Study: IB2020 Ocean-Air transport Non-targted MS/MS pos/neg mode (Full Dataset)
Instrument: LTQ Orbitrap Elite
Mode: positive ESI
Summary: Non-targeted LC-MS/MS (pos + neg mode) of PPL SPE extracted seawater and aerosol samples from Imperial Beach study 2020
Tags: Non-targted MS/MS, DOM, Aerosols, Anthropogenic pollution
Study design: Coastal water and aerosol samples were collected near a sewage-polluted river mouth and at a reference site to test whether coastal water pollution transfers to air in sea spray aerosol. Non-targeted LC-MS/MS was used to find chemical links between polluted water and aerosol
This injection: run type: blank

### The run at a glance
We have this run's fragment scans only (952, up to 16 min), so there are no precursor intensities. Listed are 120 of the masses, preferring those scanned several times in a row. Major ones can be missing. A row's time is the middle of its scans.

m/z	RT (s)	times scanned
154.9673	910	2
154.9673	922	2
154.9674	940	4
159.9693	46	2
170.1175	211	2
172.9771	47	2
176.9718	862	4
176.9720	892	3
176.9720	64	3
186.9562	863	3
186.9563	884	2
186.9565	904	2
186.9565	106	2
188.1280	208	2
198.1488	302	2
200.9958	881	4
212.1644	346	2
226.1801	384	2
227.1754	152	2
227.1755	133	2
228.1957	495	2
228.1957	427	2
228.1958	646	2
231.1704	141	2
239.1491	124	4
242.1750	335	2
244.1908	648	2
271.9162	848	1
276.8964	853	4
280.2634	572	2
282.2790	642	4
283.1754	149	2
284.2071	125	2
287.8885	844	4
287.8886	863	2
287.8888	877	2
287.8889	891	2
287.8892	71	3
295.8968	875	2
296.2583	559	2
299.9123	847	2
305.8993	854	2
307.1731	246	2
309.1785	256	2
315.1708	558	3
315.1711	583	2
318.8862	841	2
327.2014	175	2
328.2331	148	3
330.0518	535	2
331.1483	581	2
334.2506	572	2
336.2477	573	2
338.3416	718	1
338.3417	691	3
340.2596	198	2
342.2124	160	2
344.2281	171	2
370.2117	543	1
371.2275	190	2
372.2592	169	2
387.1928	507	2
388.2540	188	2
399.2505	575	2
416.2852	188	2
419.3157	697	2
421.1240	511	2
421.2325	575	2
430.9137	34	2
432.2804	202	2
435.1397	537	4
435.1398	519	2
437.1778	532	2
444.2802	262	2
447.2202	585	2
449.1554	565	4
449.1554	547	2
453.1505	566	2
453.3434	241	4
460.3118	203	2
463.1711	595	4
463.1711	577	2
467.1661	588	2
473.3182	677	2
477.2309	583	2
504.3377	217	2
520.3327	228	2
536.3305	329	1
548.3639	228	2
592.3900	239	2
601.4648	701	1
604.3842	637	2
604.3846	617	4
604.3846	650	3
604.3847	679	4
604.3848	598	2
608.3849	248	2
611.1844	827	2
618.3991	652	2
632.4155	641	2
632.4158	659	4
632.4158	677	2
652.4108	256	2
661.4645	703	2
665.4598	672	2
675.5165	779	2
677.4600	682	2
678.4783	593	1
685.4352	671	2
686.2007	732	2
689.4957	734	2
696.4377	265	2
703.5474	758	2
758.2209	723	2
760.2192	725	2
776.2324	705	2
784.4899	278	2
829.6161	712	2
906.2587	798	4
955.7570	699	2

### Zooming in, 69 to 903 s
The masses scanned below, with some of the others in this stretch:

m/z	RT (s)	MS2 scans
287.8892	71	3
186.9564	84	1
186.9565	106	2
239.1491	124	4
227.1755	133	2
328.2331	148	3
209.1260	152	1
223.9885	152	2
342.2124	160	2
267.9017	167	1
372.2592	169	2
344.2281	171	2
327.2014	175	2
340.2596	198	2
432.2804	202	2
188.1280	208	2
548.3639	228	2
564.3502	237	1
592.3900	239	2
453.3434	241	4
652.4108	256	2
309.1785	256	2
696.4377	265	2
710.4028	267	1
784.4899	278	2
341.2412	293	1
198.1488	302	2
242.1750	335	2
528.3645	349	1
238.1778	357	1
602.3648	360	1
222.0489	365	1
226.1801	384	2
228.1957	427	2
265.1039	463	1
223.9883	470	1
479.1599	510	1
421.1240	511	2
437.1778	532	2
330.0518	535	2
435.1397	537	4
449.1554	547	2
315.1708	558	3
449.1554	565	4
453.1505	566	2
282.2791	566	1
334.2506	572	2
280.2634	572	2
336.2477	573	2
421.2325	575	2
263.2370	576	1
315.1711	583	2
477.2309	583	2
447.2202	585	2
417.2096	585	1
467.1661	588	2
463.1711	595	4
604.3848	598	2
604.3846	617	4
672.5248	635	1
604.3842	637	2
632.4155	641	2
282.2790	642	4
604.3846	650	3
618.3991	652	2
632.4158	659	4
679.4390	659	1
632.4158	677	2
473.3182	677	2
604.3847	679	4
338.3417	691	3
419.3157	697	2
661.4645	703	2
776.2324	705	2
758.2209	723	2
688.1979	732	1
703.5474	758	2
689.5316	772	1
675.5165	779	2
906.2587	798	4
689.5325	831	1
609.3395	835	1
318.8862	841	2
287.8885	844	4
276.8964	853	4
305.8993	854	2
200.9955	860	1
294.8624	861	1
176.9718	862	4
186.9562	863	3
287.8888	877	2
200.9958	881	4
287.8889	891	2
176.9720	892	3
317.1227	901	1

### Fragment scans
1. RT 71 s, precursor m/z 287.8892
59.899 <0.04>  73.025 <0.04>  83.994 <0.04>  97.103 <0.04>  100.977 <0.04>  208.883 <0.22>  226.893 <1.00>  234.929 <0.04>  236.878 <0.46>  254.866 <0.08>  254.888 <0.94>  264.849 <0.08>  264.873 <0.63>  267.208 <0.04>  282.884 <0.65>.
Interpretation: Reads as inorganic or metal-containing ion.

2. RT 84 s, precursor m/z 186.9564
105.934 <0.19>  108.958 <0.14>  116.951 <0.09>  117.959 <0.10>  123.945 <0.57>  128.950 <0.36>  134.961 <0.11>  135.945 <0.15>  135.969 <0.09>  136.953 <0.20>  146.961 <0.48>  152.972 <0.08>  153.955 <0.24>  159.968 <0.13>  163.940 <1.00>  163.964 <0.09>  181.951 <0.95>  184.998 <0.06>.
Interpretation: Reads as inorganic or metal-containing ion.

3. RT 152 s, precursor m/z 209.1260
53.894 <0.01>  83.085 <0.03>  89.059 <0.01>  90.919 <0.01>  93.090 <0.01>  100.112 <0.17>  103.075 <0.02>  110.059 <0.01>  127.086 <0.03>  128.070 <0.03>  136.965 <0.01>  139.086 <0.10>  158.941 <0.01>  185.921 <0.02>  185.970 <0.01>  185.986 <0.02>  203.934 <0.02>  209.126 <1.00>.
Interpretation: [M+Na]+ of C9H18N2O2; best candidate, uncertain: N-(6-formamidohexyl)acetamide, CC(=O)NCCCCCCNC=O. Class: Carboxylic acids and derivatives. This ion alone may not settle the call.

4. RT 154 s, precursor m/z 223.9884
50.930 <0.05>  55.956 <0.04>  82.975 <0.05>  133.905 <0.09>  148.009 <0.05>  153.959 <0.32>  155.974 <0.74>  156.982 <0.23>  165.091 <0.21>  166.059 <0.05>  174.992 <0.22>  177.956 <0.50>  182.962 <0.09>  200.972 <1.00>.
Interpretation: Reads as inorganic or metal-containing ion.

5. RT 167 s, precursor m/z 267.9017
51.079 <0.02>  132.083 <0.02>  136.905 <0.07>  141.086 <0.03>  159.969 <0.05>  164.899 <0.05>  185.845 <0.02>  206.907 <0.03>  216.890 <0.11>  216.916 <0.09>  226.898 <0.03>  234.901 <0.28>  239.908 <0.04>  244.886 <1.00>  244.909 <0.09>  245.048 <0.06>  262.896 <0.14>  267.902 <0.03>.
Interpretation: Reads as inorganic or metal-containing ion.

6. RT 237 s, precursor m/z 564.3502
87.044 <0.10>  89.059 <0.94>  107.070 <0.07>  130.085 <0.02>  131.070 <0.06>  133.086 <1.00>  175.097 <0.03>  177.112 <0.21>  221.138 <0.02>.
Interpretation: Ion C24H52NO13+, likely [M+NH4]+ of C24H48O13; structure open. What was isolated is the M+2 isotope of that ion.

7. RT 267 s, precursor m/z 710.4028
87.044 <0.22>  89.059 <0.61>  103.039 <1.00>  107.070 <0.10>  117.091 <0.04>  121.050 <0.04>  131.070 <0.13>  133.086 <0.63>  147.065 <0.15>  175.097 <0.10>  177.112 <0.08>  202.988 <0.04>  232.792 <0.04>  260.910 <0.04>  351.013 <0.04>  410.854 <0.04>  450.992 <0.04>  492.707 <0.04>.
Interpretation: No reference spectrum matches. No confident formula.

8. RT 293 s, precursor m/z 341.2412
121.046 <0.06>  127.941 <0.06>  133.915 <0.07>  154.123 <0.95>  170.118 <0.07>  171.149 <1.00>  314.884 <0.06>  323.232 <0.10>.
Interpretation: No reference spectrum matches. No confident formula.

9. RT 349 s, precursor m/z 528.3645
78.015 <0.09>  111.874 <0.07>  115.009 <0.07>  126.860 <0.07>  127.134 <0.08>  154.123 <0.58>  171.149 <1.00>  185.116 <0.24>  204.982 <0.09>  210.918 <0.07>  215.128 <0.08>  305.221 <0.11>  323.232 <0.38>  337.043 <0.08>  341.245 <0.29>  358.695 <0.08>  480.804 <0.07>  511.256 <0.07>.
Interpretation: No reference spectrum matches. No confident formula.

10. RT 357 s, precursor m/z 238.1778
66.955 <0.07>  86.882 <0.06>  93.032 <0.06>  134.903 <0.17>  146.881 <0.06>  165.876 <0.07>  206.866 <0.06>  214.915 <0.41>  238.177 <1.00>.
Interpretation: Ion formula C12H25NNaO2+; adduct and structure open. This ion alone may not settle the call.

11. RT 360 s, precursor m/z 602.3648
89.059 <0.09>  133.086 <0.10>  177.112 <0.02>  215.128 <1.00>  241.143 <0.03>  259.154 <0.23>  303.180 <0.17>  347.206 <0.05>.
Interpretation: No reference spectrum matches. No confident formula.

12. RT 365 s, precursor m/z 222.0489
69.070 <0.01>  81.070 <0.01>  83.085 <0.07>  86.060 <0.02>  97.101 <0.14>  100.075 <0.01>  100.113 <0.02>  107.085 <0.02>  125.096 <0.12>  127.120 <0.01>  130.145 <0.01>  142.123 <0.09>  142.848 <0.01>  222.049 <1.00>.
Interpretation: [M+H]+ of C8H16BrNO; best candidate, uncertain: 8-bromooctanamide, NC(=O)CCCCCCCBr. Class: Fatty Acyls.
Possible structures for C8H16BrNO [M+H]+ (probability): 8-bromooctanamide, NC(=O)CCCCCCCBr, p=50%; none of these, p=50%

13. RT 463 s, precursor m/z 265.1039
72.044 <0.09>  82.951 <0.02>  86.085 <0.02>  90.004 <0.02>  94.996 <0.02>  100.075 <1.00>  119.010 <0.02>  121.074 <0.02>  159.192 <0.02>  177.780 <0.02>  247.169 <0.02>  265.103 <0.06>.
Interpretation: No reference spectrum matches. Formula candidates: C10H21N2O2S2+ 0.21.

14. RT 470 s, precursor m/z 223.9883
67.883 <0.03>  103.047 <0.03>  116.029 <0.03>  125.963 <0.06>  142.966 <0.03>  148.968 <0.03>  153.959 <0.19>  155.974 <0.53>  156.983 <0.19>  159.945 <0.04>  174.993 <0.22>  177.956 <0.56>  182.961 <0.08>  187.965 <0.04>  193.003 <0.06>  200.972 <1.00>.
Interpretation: Reads as inorganic or metal-containing ion.

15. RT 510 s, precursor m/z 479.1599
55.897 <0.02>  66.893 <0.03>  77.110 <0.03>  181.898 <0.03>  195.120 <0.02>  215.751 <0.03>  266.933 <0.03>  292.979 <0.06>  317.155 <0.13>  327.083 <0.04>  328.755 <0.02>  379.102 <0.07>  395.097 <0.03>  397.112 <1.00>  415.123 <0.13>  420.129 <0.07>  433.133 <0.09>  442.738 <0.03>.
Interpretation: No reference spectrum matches. Formula candidates: C17H33N2NaO8PS+ 0.08.

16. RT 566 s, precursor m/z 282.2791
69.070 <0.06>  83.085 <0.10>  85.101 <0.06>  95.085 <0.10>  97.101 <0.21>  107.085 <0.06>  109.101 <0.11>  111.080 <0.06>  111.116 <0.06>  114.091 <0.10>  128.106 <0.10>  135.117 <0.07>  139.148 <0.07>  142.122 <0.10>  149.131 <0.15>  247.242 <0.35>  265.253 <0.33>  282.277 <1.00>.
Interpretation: Peaks explained: 265.253 C18H33O+, 247.242 C18H31+, 97.101 C7H13+. A weak lead: FA 18:1 amide, C18H35NO, [M+H]+.

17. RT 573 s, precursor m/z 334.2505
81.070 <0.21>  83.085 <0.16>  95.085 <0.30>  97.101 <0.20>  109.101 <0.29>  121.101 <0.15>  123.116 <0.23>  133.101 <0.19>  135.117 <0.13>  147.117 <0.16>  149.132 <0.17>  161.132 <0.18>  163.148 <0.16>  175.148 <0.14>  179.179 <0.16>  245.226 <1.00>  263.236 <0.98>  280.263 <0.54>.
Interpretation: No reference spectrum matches. No confident formula.

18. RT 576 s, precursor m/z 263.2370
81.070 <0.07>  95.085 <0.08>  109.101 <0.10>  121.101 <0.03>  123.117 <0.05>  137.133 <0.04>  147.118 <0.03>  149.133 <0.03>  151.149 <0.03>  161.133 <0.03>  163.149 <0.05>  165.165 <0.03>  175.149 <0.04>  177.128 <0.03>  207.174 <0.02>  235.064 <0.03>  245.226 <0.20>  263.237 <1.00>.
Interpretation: Ion C18H31O+, likely [M+H-H2O]+ of C18H32O2; structure open. Class: Fatty Acyls.

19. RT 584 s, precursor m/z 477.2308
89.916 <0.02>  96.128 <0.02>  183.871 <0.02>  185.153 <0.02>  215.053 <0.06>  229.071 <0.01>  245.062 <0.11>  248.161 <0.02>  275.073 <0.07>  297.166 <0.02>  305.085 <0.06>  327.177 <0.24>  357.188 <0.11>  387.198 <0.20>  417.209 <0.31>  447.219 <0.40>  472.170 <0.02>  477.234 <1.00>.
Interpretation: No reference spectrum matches. Formula candidates: C26H37O6S+ 0.60. Losses from the precursor: CH2O to 447.219, C2H4O2 to 417.209.

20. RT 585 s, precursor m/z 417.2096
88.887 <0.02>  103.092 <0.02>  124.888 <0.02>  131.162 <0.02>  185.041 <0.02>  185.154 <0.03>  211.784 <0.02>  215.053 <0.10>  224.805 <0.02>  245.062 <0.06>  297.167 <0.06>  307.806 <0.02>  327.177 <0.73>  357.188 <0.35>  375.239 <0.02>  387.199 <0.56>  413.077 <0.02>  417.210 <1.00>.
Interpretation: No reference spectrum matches. Formula candidates: C18H34NaO9+ 0.60; C24H33O4S+ 0.30. If right, neutral C18H34O9, [M+Na]+. Assuming C18H34NaO9+: assigned ions: 387.199 C17H32NaO8+, 357.188 C16H30NaO7+, 327.177 C15H28NaO6+, 297.167 C14H26NaO5+, 245.062 C8H14NaO7+, 215.053 C7H12NaO6+. Losses from the precursor: CH2O to 387.199, C2H4O2 to 357.188.

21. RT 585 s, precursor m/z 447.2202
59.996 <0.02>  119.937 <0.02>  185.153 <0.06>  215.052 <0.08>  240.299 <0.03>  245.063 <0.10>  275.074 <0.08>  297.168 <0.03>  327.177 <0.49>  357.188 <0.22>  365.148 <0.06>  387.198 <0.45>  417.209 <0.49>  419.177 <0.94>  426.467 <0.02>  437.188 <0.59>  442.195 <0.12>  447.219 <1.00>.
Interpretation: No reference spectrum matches. No confident formula. Losses from the precursor: CH2O to 417.209, C2H4O2 to 387.198.

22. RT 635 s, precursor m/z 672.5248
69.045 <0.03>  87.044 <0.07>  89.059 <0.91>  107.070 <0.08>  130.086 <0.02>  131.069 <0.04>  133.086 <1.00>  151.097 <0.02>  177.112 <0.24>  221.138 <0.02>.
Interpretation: Ion C34H74NO11+, likely [M+NH4]+ of C34H70O11; structure open. Class: Organooxygen compounds.
Possible structures for C34H70O11 [M+NH4]+ (probability): CCCCCCCCCCCCCCOCCOCCOCCOCCOCCOCCOCCOCCOCCOCCO, p=28%; CCCCCCCCCCCCC(C)OCCOCCOCCOCCOCCOCCOCCOCCOCCOCCO (in silico), p=5%; none of these, p=67%

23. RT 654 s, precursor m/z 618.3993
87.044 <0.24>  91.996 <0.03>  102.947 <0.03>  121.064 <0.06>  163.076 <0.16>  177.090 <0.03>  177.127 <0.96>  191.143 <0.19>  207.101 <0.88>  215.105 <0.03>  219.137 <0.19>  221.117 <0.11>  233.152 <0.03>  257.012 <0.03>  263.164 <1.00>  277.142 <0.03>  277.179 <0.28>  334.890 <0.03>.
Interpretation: Ion C35H56NO8+, likely [M+NH4]+ of C35H52O8; structure open. Class: Benzene and substituted derivatives.
Possible structures for C35H52O8 [M+NH4]+ (probability): COc1c(C)cc(CCC(=O)OCCOCCOCCOC(=O)CCc2cc(C)c(O)c(C(C)(C)C)c2)cc1C(C)(C)C, p=6%; CCC(C)(C)c1cc(CCC(=O)OCCOCCOCCOC(=O)CCc2cc(C)c(O)c(C(C)(C)C)c2)cc(C)c1O (in silico), p=5%; Cc1cc(CCC(=O)OCCOCCOCCOC(=O)CCc2cc(C(C)(C)C)c(O)c(C)c2C)cc(C(C)(C)C)c1O (in silico), p=3%; none of these, p=86%

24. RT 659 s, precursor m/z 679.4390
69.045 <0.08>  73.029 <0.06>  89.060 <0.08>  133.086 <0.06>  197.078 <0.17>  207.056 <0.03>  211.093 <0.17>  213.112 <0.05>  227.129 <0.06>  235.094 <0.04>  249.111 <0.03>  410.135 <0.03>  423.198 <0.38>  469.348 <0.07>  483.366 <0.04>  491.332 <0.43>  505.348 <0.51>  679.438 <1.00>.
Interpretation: Peaks explained: 505.348 C28H50NaO6+, 491.332 C27H48NaO6+, 423.198 C20H32NaO8+, 211.093 C9H16NaO4+. Tentative composition C36H64NaO10+.

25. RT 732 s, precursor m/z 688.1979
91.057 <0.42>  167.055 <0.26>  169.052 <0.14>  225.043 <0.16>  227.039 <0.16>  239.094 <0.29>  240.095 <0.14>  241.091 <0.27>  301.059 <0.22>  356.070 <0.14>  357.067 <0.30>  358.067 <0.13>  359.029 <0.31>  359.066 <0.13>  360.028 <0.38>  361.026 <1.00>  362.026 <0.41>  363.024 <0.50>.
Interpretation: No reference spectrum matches. No confident formula.

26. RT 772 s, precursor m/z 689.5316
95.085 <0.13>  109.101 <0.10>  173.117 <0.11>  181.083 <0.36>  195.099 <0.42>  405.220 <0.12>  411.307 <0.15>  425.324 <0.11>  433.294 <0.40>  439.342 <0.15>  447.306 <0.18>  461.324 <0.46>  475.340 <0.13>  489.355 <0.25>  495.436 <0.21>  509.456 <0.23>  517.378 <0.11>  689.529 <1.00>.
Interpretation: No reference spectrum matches. No confident formula.

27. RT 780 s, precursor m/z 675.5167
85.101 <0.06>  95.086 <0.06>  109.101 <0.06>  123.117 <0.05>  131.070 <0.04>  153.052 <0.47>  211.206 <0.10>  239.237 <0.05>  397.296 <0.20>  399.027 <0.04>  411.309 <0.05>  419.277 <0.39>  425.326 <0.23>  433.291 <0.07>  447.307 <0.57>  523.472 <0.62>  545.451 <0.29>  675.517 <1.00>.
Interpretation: Fragments: 523.472 C33H63O4+, 447.307 C25H44NaO5+. Ion C39H72NaO7+, likely [M+Na]+ of C39H72O7; structure open. Class: Glycerolipids.

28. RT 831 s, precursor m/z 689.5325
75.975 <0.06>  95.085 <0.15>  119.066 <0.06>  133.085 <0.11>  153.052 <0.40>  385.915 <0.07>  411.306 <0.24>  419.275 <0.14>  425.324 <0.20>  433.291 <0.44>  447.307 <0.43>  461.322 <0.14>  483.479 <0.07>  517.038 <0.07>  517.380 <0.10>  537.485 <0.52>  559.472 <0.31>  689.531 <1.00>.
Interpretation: Tentative composition C40H74NaO7+.

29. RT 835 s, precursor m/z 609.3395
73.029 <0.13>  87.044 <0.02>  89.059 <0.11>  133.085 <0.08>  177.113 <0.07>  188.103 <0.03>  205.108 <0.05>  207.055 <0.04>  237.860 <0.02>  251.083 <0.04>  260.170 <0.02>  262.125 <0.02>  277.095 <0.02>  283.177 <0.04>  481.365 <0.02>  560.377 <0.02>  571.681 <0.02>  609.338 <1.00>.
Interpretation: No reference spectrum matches. No confident formula.

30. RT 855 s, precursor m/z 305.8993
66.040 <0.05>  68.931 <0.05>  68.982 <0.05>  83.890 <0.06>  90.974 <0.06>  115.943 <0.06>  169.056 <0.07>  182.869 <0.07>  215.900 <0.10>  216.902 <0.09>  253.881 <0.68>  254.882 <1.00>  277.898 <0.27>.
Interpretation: Reads as inorganic or metal-containing ion.

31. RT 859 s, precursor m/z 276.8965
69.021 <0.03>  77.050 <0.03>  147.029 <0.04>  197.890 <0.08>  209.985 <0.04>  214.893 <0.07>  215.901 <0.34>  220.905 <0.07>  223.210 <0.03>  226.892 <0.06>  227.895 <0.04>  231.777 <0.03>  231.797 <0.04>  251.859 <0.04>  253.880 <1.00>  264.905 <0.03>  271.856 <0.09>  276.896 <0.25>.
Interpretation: Reads as inorganic or metal-containing ion.

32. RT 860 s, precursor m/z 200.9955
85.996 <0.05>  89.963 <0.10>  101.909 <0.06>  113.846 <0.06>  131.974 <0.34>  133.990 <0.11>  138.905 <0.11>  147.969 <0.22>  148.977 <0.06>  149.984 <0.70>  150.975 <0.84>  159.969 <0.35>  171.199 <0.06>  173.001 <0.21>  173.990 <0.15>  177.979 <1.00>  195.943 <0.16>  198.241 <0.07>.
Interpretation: Reads as inorganic or metal-containing ion.

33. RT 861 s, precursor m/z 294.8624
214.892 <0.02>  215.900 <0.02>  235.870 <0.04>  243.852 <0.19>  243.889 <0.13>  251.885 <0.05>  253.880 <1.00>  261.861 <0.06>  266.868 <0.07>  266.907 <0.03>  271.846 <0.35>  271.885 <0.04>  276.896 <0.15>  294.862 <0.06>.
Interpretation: Reads as inorganic or metal-containing ion.

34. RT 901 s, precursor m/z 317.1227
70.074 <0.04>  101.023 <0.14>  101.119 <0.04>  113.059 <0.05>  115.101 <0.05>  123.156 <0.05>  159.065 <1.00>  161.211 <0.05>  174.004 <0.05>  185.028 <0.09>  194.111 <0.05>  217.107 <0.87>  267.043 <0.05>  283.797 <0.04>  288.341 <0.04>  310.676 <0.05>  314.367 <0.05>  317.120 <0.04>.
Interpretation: The ion at 159.065 would be the monomer if this is a proton-bound dimer. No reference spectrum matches. Formula candidates: C14H21O8+ 0.45.

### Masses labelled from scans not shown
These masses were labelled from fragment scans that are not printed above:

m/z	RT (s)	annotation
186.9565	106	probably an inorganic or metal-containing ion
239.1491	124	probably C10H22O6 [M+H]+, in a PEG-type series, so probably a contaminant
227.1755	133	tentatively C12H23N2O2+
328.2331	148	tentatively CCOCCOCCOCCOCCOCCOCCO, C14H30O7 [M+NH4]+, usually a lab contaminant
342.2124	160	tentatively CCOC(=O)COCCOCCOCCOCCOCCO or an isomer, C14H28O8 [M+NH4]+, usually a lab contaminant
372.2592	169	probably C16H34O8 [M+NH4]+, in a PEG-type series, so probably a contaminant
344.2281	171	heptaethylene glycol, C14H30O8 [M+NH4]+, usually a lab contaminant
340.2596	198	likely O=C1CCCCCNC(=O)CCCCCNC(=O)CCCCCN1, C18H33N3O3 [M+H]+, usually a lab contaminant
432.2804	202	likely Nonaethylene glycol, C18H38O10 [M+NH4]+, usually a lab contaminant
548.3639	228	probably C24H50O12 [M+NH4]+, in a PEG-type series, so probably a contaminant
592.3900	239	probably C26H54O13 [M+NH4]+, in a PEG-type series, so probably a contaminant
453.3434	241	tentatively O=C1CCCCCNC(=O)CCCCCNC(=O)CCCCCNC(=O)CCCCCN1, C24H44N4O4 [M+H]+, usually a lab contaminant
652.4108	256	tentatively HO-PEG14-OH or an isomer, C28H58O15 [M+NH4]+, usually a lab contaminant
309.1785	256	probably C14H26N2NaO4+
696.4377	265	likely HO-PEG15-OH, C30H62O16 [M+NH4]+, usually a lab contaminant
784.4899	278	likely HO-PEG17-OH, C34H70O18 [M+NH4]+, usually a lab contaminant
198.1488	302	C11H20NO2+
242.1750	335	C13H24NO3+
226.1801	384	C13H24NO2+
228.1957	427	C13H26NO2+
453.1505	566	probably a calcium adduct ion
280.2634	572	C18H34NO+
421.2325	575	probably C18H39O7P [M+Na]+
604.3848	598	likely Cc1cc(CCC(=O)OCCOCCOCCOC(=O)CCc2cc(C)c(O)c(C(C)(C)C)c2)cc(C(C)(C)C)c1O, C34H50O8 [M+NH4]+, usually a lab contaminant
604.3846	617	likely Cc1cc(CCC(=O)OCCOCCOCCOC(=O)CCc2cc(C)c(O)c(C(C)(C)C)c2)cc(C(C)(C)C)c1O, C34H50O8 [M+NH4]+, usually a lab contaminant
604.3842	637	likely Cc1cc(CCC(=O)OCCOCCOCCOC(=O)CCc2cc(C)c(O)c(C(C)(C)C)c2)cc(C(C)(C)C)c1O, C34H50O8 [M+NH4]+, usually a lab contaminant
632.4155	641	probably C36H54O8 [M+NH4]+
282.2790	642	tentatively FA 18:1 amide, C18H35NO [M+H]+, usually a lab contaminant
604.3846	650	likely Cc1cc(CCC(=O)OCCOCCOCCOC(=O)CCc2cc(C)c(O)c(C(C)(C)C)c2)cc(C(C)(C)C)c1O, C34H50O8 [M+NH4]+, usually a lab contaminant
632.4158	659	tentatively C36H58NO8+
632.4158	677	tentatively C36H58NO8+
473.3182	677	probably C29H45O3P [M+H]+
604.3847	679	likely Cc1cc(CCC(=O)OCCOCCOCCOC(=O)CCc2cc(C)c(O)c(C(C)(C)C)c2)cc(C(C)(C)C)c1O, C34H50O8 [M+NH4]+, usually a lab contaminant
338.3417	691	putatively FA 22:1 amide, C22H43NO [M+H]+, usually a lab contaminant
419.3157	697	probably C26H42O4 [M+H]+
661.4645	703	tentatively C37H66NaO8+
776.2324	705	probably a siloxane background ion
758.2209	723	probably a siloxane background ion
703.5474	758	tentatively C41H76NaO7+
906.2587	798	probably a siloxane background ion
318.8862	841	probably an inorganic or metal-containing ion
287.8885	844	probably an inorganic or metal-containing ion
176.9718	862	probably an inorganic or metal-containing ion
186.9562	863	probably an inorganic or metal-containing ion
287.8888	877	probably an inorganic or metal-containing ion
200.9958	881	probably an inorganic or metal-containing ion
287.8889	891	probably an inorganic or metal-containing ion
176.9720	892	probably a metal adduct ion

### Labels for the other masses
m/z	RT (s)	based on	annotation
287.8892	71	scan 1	probably an inorganic or metal-containing ion
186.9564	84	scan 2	probably an inorganic or metal-containing ion
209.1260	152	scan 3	tentatively N-(6-formamidohexyl)acetamide, C9H18N2O2 [M+Na]+
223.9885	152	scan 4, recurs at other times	probably an inorganic or metal-containing ion (perhaps background, or a peak's tail)
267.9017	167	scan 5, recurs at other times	probably an inorganic or metal-containing ion (perhaps background, or a peak's tail)
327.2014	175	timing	probably [M+H]+ of the molecule that gives 344.2281 (heptaethylene glycol), usually a lab contaminant
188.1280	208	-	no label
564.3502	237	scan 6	perhaps an isotope peak of C24H52NO13+
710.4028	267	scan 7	no label
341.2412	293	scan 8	no label
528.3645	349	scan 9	no label
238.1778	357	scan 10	probably C12H25NNaO2+
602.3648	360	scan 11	no label
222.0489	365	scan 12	tentatively 8-bromooctanamide, C8H16BrNO [M+H]+
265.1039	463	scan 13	no label
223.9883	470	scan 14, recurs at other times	probably an inorganic or metal-containing ion (perhaps background, or a peak's tail)
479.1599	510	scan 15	no label
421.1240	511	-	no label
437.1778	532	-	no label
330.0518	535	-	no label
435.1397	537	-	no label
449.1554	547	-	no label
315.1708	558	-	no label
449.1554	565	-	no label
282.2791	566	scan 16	tentatively FA 18:1 amide, C18H35NO [M+H]+, usually a lab contaminant
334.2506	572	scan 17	no label
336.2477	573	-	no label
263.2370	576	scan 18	probably C18H32O2 [M+H-H2O]+
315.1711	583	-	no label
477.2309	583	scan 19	no label
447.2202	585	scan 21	no label
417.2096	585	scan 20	no label
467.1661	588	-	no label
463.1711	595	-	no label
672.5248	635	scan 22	probably C34H70O11 [M+NH4]+
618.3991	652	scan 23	probably C35H52O8 [M+NH4]+
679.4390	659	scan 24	tentatively C36H64NaO10+
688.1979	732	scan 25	no label
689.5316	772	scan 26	no label
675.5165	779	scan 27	probably C39H72O7 [M+Na]+
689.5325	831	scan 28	tentatively C40H74NaO7+
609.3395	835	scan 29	no label
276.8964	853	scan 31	probably an inorganic or metal-containing ion
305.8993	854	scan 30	probably an inorganic or metal-containing ion
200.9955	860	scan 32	probably an inorganic or metal-containing ion
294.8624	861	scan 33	probably an inorganic or metal-containing ion
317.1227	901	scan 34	no label

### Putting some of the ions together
- At 171 s, 2 masses probably come from one molecule, heptaethylene glycol (C14H30O8), usually a lab contaminant: 344.2281 [M+NH4]+ and 327.2014 [M+H]+.